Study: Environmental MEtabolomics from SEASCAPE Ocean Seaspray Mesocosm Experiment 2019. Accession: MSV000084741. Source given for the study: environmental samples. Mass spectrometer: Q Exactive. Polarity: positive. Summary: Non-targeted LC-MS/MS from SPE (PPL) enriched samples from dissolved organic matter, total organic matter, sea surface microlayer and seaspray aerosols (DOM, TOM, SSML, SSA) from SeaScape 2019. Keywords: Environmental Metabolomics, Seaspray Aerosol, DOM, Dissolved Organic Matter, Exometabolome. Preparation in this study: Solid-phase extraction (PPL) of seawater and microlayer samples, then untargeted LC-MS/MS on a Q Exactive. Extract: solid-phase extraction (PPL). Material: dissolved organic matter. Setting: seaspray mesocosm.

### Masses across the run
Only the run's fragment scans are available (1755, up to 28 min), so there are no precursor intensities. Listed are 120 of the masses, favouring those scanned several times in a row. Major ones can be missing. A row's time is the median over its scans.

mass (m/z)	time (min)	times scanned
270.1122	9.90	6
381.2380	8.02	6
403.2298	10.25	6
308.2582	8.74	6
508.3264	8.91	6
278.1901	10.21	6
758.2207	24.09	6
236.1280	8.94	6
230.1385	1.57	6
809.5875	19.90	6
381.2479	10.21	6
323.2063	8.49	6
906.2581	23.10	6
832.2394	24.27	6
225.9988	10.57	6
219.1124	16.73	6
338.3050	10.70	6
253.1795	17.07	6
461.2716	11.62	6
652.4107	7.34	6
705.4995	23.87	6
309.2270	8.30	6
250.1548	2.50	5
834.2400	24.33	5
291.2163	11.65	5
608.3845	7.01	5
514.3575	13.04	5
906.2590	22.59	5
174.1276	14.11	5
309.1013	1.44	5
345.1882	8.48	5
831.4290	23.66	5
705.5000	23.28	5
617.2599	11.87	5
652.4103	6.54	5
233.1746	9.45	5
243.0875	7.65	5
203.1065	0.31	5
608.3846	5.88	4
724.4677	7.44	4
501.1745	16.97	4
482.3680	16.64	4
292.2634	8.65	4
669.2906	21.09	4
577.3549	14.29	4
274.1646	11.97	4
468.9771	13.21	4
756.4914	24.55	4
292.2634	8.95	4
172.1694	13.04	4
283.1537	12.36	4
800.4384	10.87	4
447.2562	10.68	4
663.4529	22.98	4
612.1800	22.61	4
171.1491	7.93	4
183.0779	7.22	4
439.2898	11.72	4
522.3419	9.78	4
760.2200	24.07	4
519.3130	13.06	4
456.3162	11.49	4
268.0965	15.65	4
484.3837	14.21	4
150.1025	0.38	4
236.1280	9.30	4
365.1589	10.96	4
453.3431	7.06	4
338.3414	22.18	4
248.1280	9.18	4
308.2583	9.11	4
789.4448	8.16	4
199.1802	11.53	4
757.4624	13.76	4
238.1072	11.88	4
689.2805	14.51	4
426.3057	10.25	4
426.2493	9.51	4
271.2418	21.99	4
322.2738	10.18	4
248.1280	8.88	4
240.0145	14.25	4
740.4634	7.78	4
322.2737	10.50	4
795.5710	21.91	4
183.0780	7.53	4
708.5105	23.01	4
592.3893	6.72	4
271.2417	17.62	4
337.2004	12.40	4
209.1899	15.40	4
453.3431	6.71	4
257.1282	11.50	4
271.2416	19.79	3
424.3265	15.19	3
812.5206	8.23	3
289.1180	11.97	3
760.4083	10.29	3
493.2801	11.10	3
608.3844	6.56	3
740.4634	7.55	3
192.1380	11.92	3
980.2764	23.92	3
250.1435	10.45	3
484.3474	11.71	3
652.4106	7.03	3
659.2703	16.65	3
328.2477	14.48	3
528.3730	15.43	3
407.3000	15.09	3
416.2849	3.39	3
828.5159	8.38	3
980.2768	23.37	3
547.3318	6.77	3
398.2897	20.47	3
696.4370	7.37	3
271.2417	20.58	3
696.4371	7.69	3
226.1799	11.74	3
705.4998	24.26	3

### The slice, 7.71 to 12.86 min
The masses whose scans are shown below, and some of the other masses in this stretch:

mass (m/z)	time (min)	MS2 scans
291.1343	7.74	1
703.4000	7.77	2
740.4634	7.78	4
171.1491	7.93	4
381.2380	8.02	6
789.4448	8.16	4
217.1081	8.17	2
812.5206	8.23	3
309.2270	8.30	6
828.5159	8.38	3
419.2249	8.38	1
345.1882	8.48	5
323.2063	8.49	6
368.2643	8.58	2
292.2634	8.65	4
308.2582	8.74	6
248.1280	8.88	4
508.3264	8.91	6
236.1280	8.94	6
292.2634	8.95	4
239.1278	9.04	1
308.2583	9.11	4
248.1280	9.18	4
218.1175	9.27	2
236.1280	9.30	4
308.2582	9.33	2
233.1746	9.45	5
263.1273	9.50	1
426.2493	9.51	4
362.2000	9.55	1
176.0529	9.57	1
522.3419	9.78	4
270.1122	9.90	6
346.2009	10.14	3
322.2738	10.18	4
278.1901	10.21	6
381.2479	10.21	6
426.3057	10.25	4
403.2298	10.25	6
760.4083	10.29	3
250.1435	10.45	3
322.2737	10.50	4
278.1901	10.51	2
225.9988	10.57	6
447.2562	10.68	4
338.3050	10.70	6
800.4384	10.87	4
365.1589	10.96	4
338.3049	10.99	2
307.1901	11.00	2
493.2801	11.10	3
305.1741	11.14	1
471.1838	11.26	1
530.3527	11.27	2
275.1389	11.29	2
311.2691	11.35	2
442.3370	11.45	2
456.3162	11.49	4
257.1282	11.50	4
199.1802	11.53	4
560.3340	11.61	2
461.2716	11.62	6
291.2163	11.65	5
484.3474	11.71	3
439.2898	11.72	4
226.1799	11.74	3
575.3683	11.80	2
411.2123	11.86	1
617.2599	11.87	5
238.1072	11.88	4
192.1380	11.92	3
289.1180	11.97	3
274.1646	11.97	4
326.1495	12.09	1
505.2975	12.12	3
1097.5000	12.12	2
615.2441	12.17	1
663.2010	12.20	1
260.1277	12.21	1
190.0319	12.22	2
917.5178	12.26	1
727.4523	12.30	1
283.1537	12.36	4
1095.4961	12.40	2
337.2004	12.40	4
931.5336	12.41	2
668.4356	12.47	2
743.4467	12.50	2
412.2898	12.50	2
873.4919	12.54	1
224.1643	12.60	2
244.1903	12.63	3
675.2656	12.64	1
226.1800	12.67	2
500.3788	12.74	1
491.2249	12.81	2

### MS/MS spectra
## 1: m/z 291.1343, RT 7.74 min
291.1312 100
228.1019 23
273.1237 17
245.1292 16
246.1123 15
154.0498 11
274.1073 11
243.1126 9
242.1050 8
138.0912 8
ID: Losses from the precursor: NH3 to 274.1073, H2O to 273.1237, CH3NO to 246.1123, CH2O2 to 245.1292. Low-mass fragments fit 154.0498 C7H8NO3+, 138.0912 C8H12NO+.

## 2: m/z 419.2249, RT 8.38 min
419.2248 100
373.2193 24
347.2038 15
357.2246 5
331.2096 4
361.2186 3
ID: Formula candidates: C18H36NaO9+ 0.65; C24H35O4S+ 0.27. Top candidate: [M+Na]+ of C18H36O9. Under C18H36NaO9+: fragment formulas: 373.2193 C17H34NaO7+, 361.2186 C16H34NaO7+, 357.2246 C17H34NaO6+, 347.2038 C15H32NaO7+. Losses from the precursor: CH2O2 to 373.2193.

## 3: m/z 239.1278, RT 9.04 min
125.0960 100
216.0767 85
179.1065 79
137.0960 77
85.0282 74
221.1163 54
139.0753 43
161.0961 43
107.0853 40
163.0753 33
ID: Ion C13H19O4+, likely [M+H]+ of C13H18O4; structure open. This scan alone may not settle the call. Estimated probability 0.89.
Peak formulas, by exact mass:
  m/z 85.0282 C4H5O2+
  m/z 107.0853 C8H11+
  m/z 125.0960 C8H13O+
  m/z 137.0960 C9H13O+
  m/z 139.0753 C8H11O2+
  m/z 161.0961 C11H13O+ (C2H6O3 lost)
  m/z 163.0753 C10H11O2+ (C3H8O2 lost)
  m/z 179.1065 C11H15O2+ (C2H4O2 lost)
  m/z 221.1163 C13H17O3+ (H2O lost)

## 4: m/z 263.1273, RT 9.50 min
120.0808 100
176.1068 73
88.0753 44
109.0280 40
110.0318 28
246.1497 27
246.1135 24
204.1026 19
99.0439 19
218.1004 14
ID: Low-mass fragments fit 120.0808 C8H10N+, 109.0280 C6H5O2+, 99.0439 C5H7O2+, 88.0753 C4H10NO+. Commonly read as 120.0808 (phenylalanine immonium), though other structures fit.

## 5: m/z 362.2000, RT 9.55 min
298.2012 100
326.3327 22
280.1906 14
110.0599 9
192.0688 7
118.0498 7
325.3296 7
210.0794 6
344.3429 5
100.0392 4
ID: Formula candidates: C17H32NO5S+ 0.46. Low-mass fragments fit 118.0498 C4H8NO3+, 110.0599 C6H8NO+.

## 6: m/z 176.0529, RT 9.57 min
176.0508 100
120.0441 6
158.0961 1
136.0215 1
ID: Best ion formula, uncertain: C10H10NS+. This scan alone may not settle the call.

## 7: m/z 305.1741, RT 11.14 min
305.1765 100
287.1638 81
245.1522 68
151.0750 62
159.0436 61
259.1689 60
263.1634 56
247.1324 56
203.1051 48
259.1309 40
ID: Ion formula C18H25O4+; adduct and structure open. Estimated probability 0.99.
Peak formulas, by exact mass:
  m/z 151.0750 C9H11O2+
  m/z 159.0436 C10H7O2+
  m/z 245.1522 C16H21O2+ (C2H4O2 lost)
  m/z 247.1324 C15H19O3+ (C3H6O lost)
  m/z 259.1689 C17H23O2+ (CH2O2 lost)
  m/z 263.1634 C16H23O3+ (C2H2O lost)
  m/z 287.1638 C18H23O3+ (H2O lost)
  m/z 305.1765 precursor

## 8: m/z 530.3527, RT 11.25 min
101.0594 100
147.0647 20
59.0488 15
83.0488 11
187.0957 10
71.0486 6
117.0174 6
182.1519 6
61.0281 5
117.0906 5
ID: Ion C24H52NO11+, likely [M+NH4]+ of C24H48O11; structure open. Estimated probability 0.90.
Peak formulas, by exact mass:
  m/z 59.0488 C3H7O+
  m/z 61.0281 C2H5O2+
  m/z 71.0486 C4H7O+
  m/z 83.0488 C5H7O+
  m/z 101.0594 C5H9O2+
  m/z 117.0174 C4H5O4+
  m/z 117.0906 C6H13O2+
  m/z 147.0647 C6H11O4+
  m/z 187.0957 C9H15O4+

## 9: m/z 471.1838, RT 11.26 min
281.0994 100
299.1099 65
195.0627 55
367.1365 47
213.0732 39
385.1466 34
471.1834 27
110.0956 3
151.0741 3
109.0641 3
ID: Likely CC(O)CC(=O)OC(C)CC(=O)OC(C)CC(=O)OC(C)CC(=O)OC(C)CC(=O)O (C20H32O11, [M+Na]+). Estimated probability 0.78.
Ranked candidates for C20H32O11 [M+Na]+:
  CC(O)CC(=O)OC(C)CC(=O)OC(C)CC(=O)OC(C)CC(=O)OC(C)CC(=O)O 0.78
  something else 0.22
Peak formulas, by exact mass:
  m/z 195.0627 C8H12NaO4+
  m/z 213.0732 C8H14NaO5+
  m/z 281.0994 C12H18NaO6+
  m/z 299.1099 C12H20NaO7+
  m/z 367.1365 C16H24NaO8+
  m/z 385.1466 C16H26NaO9+ (C4H6O2 lost)
  m/z 471.1834 precursor

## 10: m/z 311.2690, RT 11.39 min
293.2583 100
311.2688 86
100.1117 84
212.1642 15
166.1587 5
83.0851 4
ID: Tentatively 1,8-diazacycloicosane-9,20-dione, O=C1CCCCCCCCCCC(=O)NCCCCCCN1 (C18H34N2O2, [M+H]+). Estimated probability 0.52.
Ranked candidates for C18H34N2O2 [M+H]+:
  1,8-diazacycloicosane-9,20-dione, O=C1CCCCCCCCCCC(=O)NCCCCCCN1 0.52
  something else 0.48
Peak formulas, by exact mass:
  m/z 100.1117 C6H14N+
  m/z 166.1587 C11H20N+
  m/z 212.1642 C12H22NO2+ (C6H13N lost)
  m/z 293.2583 C18H33N2O+ (H2O lost)
  m/z 311.2688 precursor

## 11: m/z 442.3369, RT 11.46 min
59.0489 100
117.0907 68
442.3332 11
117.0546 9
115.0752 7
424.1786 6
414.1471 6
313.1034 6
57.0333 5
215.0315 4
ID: Likely PPG (7), CC(O)COC(C)COC(C)COC(C)COC(C)COC(C)COC(C)CO (C21H44O8, [M+NH4]+). Estimated probability 0.86. Likely class: Organooxygen compounds. This scan alone may not settle the call.
Ranked candidates for C21H44O8 [M+NH4]+:
  PPG (7), CC(O)COC(C)COC(C)COC(C)COC(C)COC(C)COC(C)CO 0.86
  something else 0.14
Peak formulas, by exact mass:
  m/z 57.0333 C3H5O+
  m/z 59.0489 C3H7O+
  m/z 115.0752 C6H11O2+
  m/z 117.0546 C5H9O3+
  m/z 117.0907 C6H13O2+
  m/z 442.3332 precursor

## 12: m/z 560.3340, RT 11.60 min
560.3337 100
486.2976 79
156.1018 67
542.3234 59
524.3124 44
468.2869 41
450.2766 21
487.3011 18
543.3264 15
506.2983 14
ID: Losses from the precursor: H2O to 542.3234, 2 H2O to 524.3124. Low-mass fragments fit 156.1018 C8H14NO2+.

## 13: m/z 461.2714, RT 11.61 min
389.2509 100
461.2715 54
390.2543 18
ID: Ion C21H42NaO9+, likely [M+Na]+ of C21H42O9; structure open. Estimated probability 0.78.
Ranked candidates for C21H42O9 [M+Na]+:
  CC(O)COC(C)COC(C)COC(C)COC(C)COC(C)COCCC(=O)O 0.24
  CC(O)COC(C)COC(C)COC(C)COC(C)COC(C)COC(C)C(=O)O (in silico) 0.11
  something else 0.65
Peak formulas, by exact mass:
  m/z 389.2509 C18H38NaO7+ (C3H4O2 lost)
  m/z 461.2715 precursor

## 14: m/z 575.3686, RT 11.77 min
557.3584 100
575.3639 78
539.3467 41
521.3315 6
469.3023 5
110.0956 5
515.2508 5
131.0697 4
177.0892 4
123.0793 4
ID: Losses from the precursor: H2O to 557.3584, 2 H2O to 539.3467.

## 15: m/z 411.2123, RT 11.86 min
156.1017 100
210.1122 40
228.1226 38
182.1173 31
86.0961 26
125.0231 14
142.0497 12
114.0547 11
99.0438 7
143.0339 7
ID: Formula candidates: C20H31N2O7+ 0.69. Under C20H31N2O7+: fragments: 228.1226 C11H18NO4+, 210.1122 C11H16NO3+, 182.1173 C10H16NO2+, 156.1017 C8H14NO2+, 143.0339 C6H7O4+, 142.0497 C6H8NO3+, 125.0231 C6H5O3+, 114.0547 C5H8NO2+, 99.0438 C5H7O2+, 86.0961 C5H12N+.

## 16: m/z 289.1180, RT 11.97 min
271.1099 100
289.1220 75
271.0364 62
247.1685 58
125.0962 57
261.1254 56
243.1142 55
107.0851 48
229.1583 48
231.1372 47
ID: Best ion formula, uncertain: C15H17N2O4+. This scan alone may not settle the call.

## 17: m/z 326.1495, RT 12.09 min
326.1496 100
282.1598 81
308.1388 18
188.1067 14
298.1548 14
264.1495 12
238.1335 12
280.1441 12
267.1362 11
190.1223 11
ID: Ion C18H20N3O3+, likely [M+H]+ of C18H19N3O3; structure open. Estimated probability 0.95.
Peak formulas, by exact mass:
  m/z 188.1067 C12H14NO+
  m/z 190.1223 C12H16NO+
  m/z 238.1335 C15H16N3+ (C3H4O3 lost)
  m/z 264.1495 C17H18N3+ (CH2O3 lost)
  m/z 267.1362 C16H17N3O+•
  m/z 280.1441 C17H18N3O+ (CH2O2 lost)
  m/z 282.1598 C17H20N3O+ (CO2 lost)
  m/z 298.1548 C17H20N3O2+ (CO lost)
  m/z 308.1388 C18H18N3O2+ (H2O lost)
  m/z 326.1496 precursor

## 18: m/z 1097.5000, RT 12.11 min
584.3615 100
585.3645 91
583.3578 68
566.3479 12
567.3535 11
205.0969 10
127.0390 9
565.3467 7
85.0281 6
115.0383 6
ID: Low-mass fragments fit 127.0390 C6H7O3+, 115.0383 C5H7O3+, 85.0281 C4H5O2+.

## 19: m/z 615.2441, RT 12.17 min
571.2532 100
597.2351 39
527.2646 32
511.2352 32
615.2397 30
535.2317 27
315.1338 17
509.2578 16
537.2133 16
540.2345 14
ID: Ion C33H35N4O8+, likely [M+H]+ of C33H34N4O8; structure open. Estimated probability 0.97.
Peak formulas, by exact mass:
  m/z 315.1338 C17H19N2O4+
  m/z 511.2352 C32H33NO5+•
  m/z 527.2646 C31H35N4O4+ (C2O4 lost)
  m/z 571.2532 C32H35N4O6+ (CO2 lost)
  m/z 615.2397 precursor

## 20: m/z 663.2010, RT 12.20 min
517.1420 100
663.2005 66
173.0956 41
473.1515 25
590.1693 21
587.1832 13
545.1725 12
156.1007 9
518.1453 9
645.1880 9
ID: Level 4: C26H29F2N10O7P | [M+H]+.
Peak formulas, by exact mass:
  m/z 517.1420 C20H20F2N10O3P+
  m/z 587.1832 C24H26F2N10O4P+ (C2H4O3 lost)
  m/z 645.1880 C26H28F2N10O6P+ (H2O lost)
  m/z 663.2005 precursor

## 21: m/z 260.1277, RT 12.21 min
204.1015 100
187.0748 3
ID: Ion C15H18NO3+, likely [M+H]+ of C15H17NO3; structure open. Estimated probability 0.98.
Peak formulas, by exact mass:
  m/z 204.1015 C12H14NO2+ (C3H4O lost)

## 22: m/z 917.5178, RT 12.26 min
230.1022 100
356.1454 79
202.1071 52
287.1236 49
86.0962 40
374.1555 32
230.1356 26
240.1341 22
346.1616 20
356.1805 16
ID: Low-mass fragments fit 86.0962 C5H12N+. Commonly read as 86.0962 (leucine or isoleucine immonium), though other structures fit.

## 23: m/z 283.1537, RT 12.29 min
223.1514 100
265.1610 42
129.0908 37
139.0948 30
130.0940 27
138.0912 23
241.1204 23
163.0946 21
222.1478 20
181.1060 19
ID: Ion formula C15H23O5+; adduct and structure open. This scan alone may not settle the call.

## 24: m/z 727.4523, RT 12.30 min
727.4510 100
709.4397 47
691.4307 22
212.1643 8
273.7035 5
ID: Best ion formula, uncertain: C41H63N2O9+. Estimated probability 0.87.
Peak formulas, by exact mass:
  m/z 212.1643 C12H22NO2+
  m/z 691.4307 C41H59N2O7+ (2 H2O lost)
  m/z 709.4397 C41H61N2O8+ (H2O lost)
  m/z 727.4510 precursor

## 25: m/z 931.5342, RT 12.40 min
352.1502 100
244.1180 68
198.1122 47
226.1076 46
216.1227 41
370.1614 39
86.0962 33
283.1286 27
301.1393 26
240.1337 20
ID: Low-mass fragments fit 86.0962 C5H12N+. Commonly read as 86.0962 (leucine or isoleucine immonium), though other structures fit.

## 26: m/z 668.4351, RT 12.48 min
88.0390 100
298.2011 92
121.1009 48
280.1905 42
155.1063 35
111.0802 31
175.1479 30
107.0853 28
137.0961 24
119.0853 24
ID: Best ion formula, uncertain: C36H62NO10+. Estimated probability 0.85.
Peak formulas, by exact mass:
  m/z 88.0390 C3H6NO2+
  m/z 107.0853 C8H11+
  m/z 111.0802 C7H11O+
  m/z 119.0853 C9H11+
  m/z 121.1009 C9H13+
  m/z 137.0961 C9H13O+
  m/z 155.1063 C9H15O2+
  m/z 175.1479 C13H19+
  m/z 280.1905 C16H26NO3+
  m/z 298.2011 C16H28NO4+

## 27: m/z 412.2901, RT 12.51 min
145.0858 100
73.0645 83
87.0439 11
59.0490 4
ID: Best ion formula, uncertain: C19H42NO8+. Estimated probability 0.81.
Peak formulas, by exact mass:
  m/z 73.0645 C4H9O+
  m/z 87.0439 C4H7O2+
  m/z 145.0858 C7H13O3+

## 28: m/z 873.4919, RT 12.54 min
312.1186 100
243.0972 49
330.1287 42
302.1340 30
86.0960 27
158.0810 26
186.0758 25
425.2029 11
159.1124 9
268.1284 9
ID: Best ion formula, uncertain: C39H69N8O14+. Estimated probability 0.56.
Peak formulas, by exact mass:
  m/z 86.0960 C5H12N+
  m/z 158.0810 C7H12NO3+
  m/z 159.1124 C7H15N2O2+
  m/z 186.0758 C8H12NO4+
  m/z 243.0972 C10H15N2O5+
  m/z 268.1284 C12H18N3O4+
  m/z 302.1340 C12H20N3O6+
  m/z 312.1186 C13H18N3O6+
  m/z 330.1287 C13H20N3O7+

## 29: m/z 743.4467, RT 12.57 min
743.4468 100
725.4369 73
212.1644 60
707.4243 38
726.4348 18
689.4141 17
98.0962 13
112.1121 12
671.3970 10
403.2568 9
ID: Best ion formula, uncertain: C41H63N2O10+. Estimated probability 0.51.
Peak formulas, by exact mass:
  m/z 98.0962 C6H12N+
  m/z 112.1121 C7H14N+
  m/z 212.1644 C12H22NO2+
  m/z 689.4141 C41H57N2O7+ (3 H2O lost)
  m/z 707.4243 C41H59N2O8+ (2 H2O lost)
  m/z 725.4369 C41H61N2O9+ (H2O lost)
  m/z 743.4468 precursor

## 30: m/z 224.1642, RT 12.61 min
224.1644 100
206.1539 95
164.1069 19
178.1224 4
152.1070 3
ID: Ion C13H22NO2+, likely [M+H]+ of C13H21NO2; structure open. Estimated probability 0.86.
Peak formulas, by exact mass:
  m/z 164.1069 C10H14NO+ (C3H8O lost)
  m/z 178.1224 C11H16NO+ (C2H6O lost)
  m/z 206.1539 C13H20NO+ (H2O lost)
  m/z 224.1644 precursor

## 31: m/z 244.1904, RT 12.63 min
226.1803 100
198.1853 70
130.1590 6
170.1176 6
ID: Tentatively 5-(dibutylamino)-5-oxopentanoic acid, CCCCN(CCCC)C(=O)CCCC(=O)O (C13H25NO3, [M+H]+). Estimated probability 0.52.
Ranked candidates for C13H25NO3 [M+H]+:
  5-(dibutylamino)-5-oxopentanoic acid, CCCCN(CCCC)C(=O)CCCC(=O)O 0.52
  5-[bis(2-methylpropyl)amino]-5-oxopentanoic acid, CC(C)CN(CC(C)C)C(=O)CCCC(=O)O 0.05
  something else 0.43
Peak formulas, by exact mass:
  m/z 130.1590 C8H20N+
  m/z 170.1176 C9H16NO2+ (C4H10O lost)
  m/z 198.1853 C12H24NO+ (CH2O2 lost)
  m/z 226.1803 C13H24NO2+ (H2O lost)

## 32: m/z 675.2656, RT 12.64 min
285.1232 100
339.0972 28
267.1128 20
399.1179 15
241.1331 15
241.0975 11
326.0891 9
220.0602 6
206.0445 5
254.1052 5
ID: Ion C35H39N4O10+, likely [M+H]+ of C35H38N4O10; structure open. Estimated probability 0.83.
Peak formulas, by exact mass:
  m/z 206.0445 C10H8NO4+
  m/z 220.0602 C11H10NO4+
  m/z 241.0975 C14H13N2O2+
  m/z 241.1331 C15H17N2O+
  m/z 267.1128 C16H15N2O2+
  m/z 285.1232 C16H17N2O3+
  m/z 339.0972 C18H15N2O5+
  m/z 399.1179 C20H19N2O7+

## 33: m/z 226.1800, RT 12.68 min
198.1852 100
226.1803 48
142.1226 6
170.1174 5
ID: Elutes with scan 31, and the two masses fit one molecule, C13H25NO3, as [M+H]+ there and [M+H-H2O]+ here. The ion is then C13H24NO2+.
Peak formulas, by exact mass:
  m/z 142.1226 C8H16NO+ (C5H8O lost)
  m/z 170.1174 C9H16NO2+ (C4H8 lost)
  m/z 198.1852 C12H24NO+ (CO lost)
  m/z 226.1803 precursor

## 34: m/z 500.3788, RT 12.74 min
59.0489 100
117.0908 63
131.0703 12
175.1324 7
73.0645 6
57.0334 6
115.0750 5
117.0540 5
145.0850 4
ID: Likely PPG (8), CC(O)COC(C)COC(C)COC(C)COC(C)COC(C)COC(C)COC(C)CO (C24H50O9, [M+NH4]+). Estimated probability 0.70.
Ranked candidates for C24H50O9 [M+NH4]+:
  PPG (8), CC(O)COC(C)COC(C)COC(C)COC(C)COC(C)COC(C)COC(C)CO 0.70
  CC(O)COC(C)COC(C)COC(C)COCC(C)OCC(C)OCC(C)OCC(C)O 0.06
  something else 0.24
Peak formulas, by exact mass:
  m/z 57.0334 C3H5O+
  m/z 59.0489 C3H7O+
  m/z 73.0645 C4H9O+
  m/z 115.0750 C6H11O2+
  m/z 117.0540 C5H9O3+
  m/z 117.0908 C6H13O2+
  m/z 131.0703 C6H11O3+
  m/z 145.0850 C7H13O3+
  m/z 175.1324 C9H19O3+

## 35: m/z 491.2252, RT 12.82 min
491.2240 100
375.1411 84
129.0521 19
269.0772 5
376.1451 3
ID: Best ion formula, uncertain: C24H36NaO9+. Estimated probability 0.89.
Peak formulas, by exact mass:
  m/z 129.0521 C4H10NaO3+
  m/z 269.0772 C14H14NaO4+
  m/z 375.1411 C18H24NaO7+
  m/z 491.2240 precursor

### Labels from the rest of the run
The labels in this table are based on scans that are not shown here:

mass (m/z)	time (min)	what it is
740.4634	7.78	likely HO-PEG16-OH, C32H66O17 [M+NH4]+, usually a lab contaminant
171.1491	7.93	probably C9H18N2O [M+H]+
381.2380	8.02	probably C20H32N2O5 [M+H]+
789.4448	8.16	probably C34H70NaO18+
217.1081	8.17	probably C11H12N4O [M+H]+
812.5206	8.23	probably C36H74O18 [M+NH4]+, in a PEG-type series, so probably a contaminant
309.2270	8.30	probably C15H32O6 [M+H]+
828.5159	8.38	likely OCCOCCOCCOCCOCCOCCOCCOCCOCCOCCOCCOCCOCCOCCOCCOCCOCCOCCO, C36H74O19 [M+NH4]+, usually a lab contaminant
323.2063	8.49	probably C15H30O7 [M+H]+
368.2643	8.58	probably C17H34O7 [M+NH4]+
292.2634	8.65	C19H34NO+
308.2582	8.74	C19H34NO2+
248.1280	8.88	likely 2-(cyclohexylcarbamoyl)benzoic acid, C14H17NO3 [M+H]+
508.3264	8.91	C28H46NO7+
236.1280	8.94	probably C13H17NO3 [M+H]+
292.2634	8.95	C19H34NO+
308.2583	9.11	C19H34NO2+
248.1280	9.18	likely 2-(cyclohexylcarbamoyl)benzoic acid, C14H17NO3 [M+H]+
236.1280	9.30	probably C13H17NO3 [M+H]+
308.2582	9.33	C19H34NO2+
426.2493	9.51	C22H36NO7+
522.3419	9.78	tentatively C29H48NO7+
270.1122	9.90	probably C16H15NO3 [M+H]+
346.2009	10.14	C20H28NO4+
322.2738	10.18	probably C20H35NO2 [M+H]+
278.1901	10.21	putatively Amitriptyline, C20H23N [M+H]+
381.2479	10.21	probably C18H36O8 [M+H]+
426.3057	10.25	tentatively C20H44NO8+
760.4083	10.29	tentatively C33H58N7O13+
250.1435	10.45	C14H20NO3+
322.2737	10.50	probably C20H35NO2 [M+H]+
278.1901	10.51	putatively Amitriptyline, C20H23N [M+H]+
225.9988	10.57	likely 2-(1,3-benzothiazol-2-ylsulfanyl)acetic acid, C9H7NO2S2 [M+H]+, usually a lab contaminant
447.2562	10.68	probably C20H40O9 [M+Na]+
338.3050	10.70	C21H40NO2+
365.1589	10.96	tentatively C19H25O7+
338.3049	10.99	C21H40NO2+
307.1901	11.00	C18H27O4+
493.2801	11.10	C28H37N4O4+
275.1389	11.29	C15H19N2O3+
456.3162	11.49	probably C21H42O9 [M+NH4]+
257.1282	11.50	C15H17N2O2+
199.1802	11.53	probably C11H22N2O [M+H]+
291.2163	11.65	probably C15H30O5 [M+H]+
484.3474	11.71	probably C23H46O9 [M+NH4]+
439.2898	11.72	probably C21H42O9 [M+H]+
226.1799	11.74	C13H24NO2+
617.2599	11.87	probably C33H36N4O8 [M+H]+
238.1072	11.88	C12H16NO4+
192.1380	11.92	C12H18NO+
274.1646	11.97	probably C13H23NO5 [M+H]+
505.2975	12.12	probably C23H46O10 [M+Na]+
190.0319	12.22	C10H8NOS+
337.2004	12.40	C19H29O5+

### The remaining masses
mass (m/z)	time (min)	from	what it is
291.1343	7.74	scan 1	not assigned
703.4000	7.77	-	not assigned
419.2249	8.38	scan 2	not assigned
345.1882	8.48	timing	probably [M+Na]+ of the molecule that gives 323.2063 (C15H30O7)
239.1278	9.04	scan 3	probably C13H18O4 [M+H]+
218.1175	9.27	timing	probably [M+H-H2O]+ of the molecule that gives 236.1280 (C13H17NO3)
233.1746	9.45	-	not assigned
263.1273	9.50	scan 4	not assigned
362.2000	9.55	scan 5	not assigned
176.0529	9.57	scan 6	tentatively C10H10NS+
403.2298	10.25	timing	probably [M+Na]+ of the molecule that gives 381.2479 (C18H36O8)
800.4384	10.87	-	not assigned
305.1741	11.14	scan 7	C18H25O4+
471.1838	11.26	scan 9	likely CC(O)CC(=O)OC(C)CC(=O)OC(C)CC(=O)OC(C)CC(=O)OC(C)CC(=O)O, C20H32O11 [M+Na]+
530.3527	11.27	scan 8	probably C24H48O11 [M+NH4]+
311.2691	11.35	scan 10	tentatively 1,8-diazacycloicosane-9,20-dione, C18H34N2O2 [M+H]+, usually a lab contaminant
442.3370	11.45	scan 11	likely PPG (7), C21H44O8 [M+NH4]+, usually a lab contaminant
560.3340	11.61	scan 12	not assigned
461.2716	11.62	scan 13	probably C21H42O9 [M+Na]+
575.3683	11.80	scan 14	not assigned
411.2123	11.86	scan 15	not assigned
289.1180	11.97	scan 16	tentatively C15H17N2O4+
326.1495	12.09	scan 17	probably C18H19N3O3 [M+H]+
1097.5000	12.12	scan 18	not assigned
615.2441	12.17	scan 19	probably C33H34N4O8 [M+H]+
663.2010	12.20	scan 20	probably C26H29F2N10O7P [M+H]+
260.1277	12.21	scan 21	probably C15H17NO3 [M+H]+
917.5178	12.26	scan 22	not assigned
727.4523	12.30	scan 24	tentatively C41H63N2O9+
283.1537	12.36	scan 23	probably C15H23O5+
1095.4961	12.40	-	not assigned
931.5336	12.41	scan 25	not assigned
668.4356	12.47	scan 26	tentatively C36H62NO10+
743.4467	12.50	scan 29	tentatively C41H63N2O10+
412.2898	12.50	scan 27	tentatively C19H42NO8+
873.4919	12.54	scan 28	tentatively C39H69N8O14+
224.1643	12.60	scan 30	probably C13H21NO2 [M+H]+
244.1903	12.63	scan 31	tentatively 5-(dibutylamino)-5-oxopentanoic acid, C13H25NO3 [M+H]+
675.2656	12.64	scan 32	probably C35H38N4O10 [M+H]+
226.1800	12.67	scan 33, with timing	probably [M+H-H2O]+ of the molecule that gives 244.1903 (tentatively 5-(dibutylamino)-5-oxopentanoic acid)
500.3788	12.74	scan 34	likely PPG (8), C24H50O9 [M+NH4]+, usually a lab contaminant
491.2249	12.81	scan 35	tentatively C24H36NaO9+

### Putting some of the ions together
- At 8.49 min, 2 masses probably come from one molecule, C15H30O7: 323.2063 [M+H]+ and 345.1882 [M+Na]+.
- At 9.30 min, 2 masses probably come from one molecule, C13H17NO3: 236.1280 [M+H]+ and 218.1175 [M+H-H2O]+.
- At 10.21 min, 2 masses probably come from one molecule, C18H36O8: 381.2479 [M+H]+ and 403.2298 [M+Na]+.
- At 12.63 min, 2 masses probably come from one molecule, tentatively 5-(dibutylamino)-5-oxopentanoic acid (C13H25NO3): 244.1903 [M+H]+ and 226.1800 [M+H-H2O]+.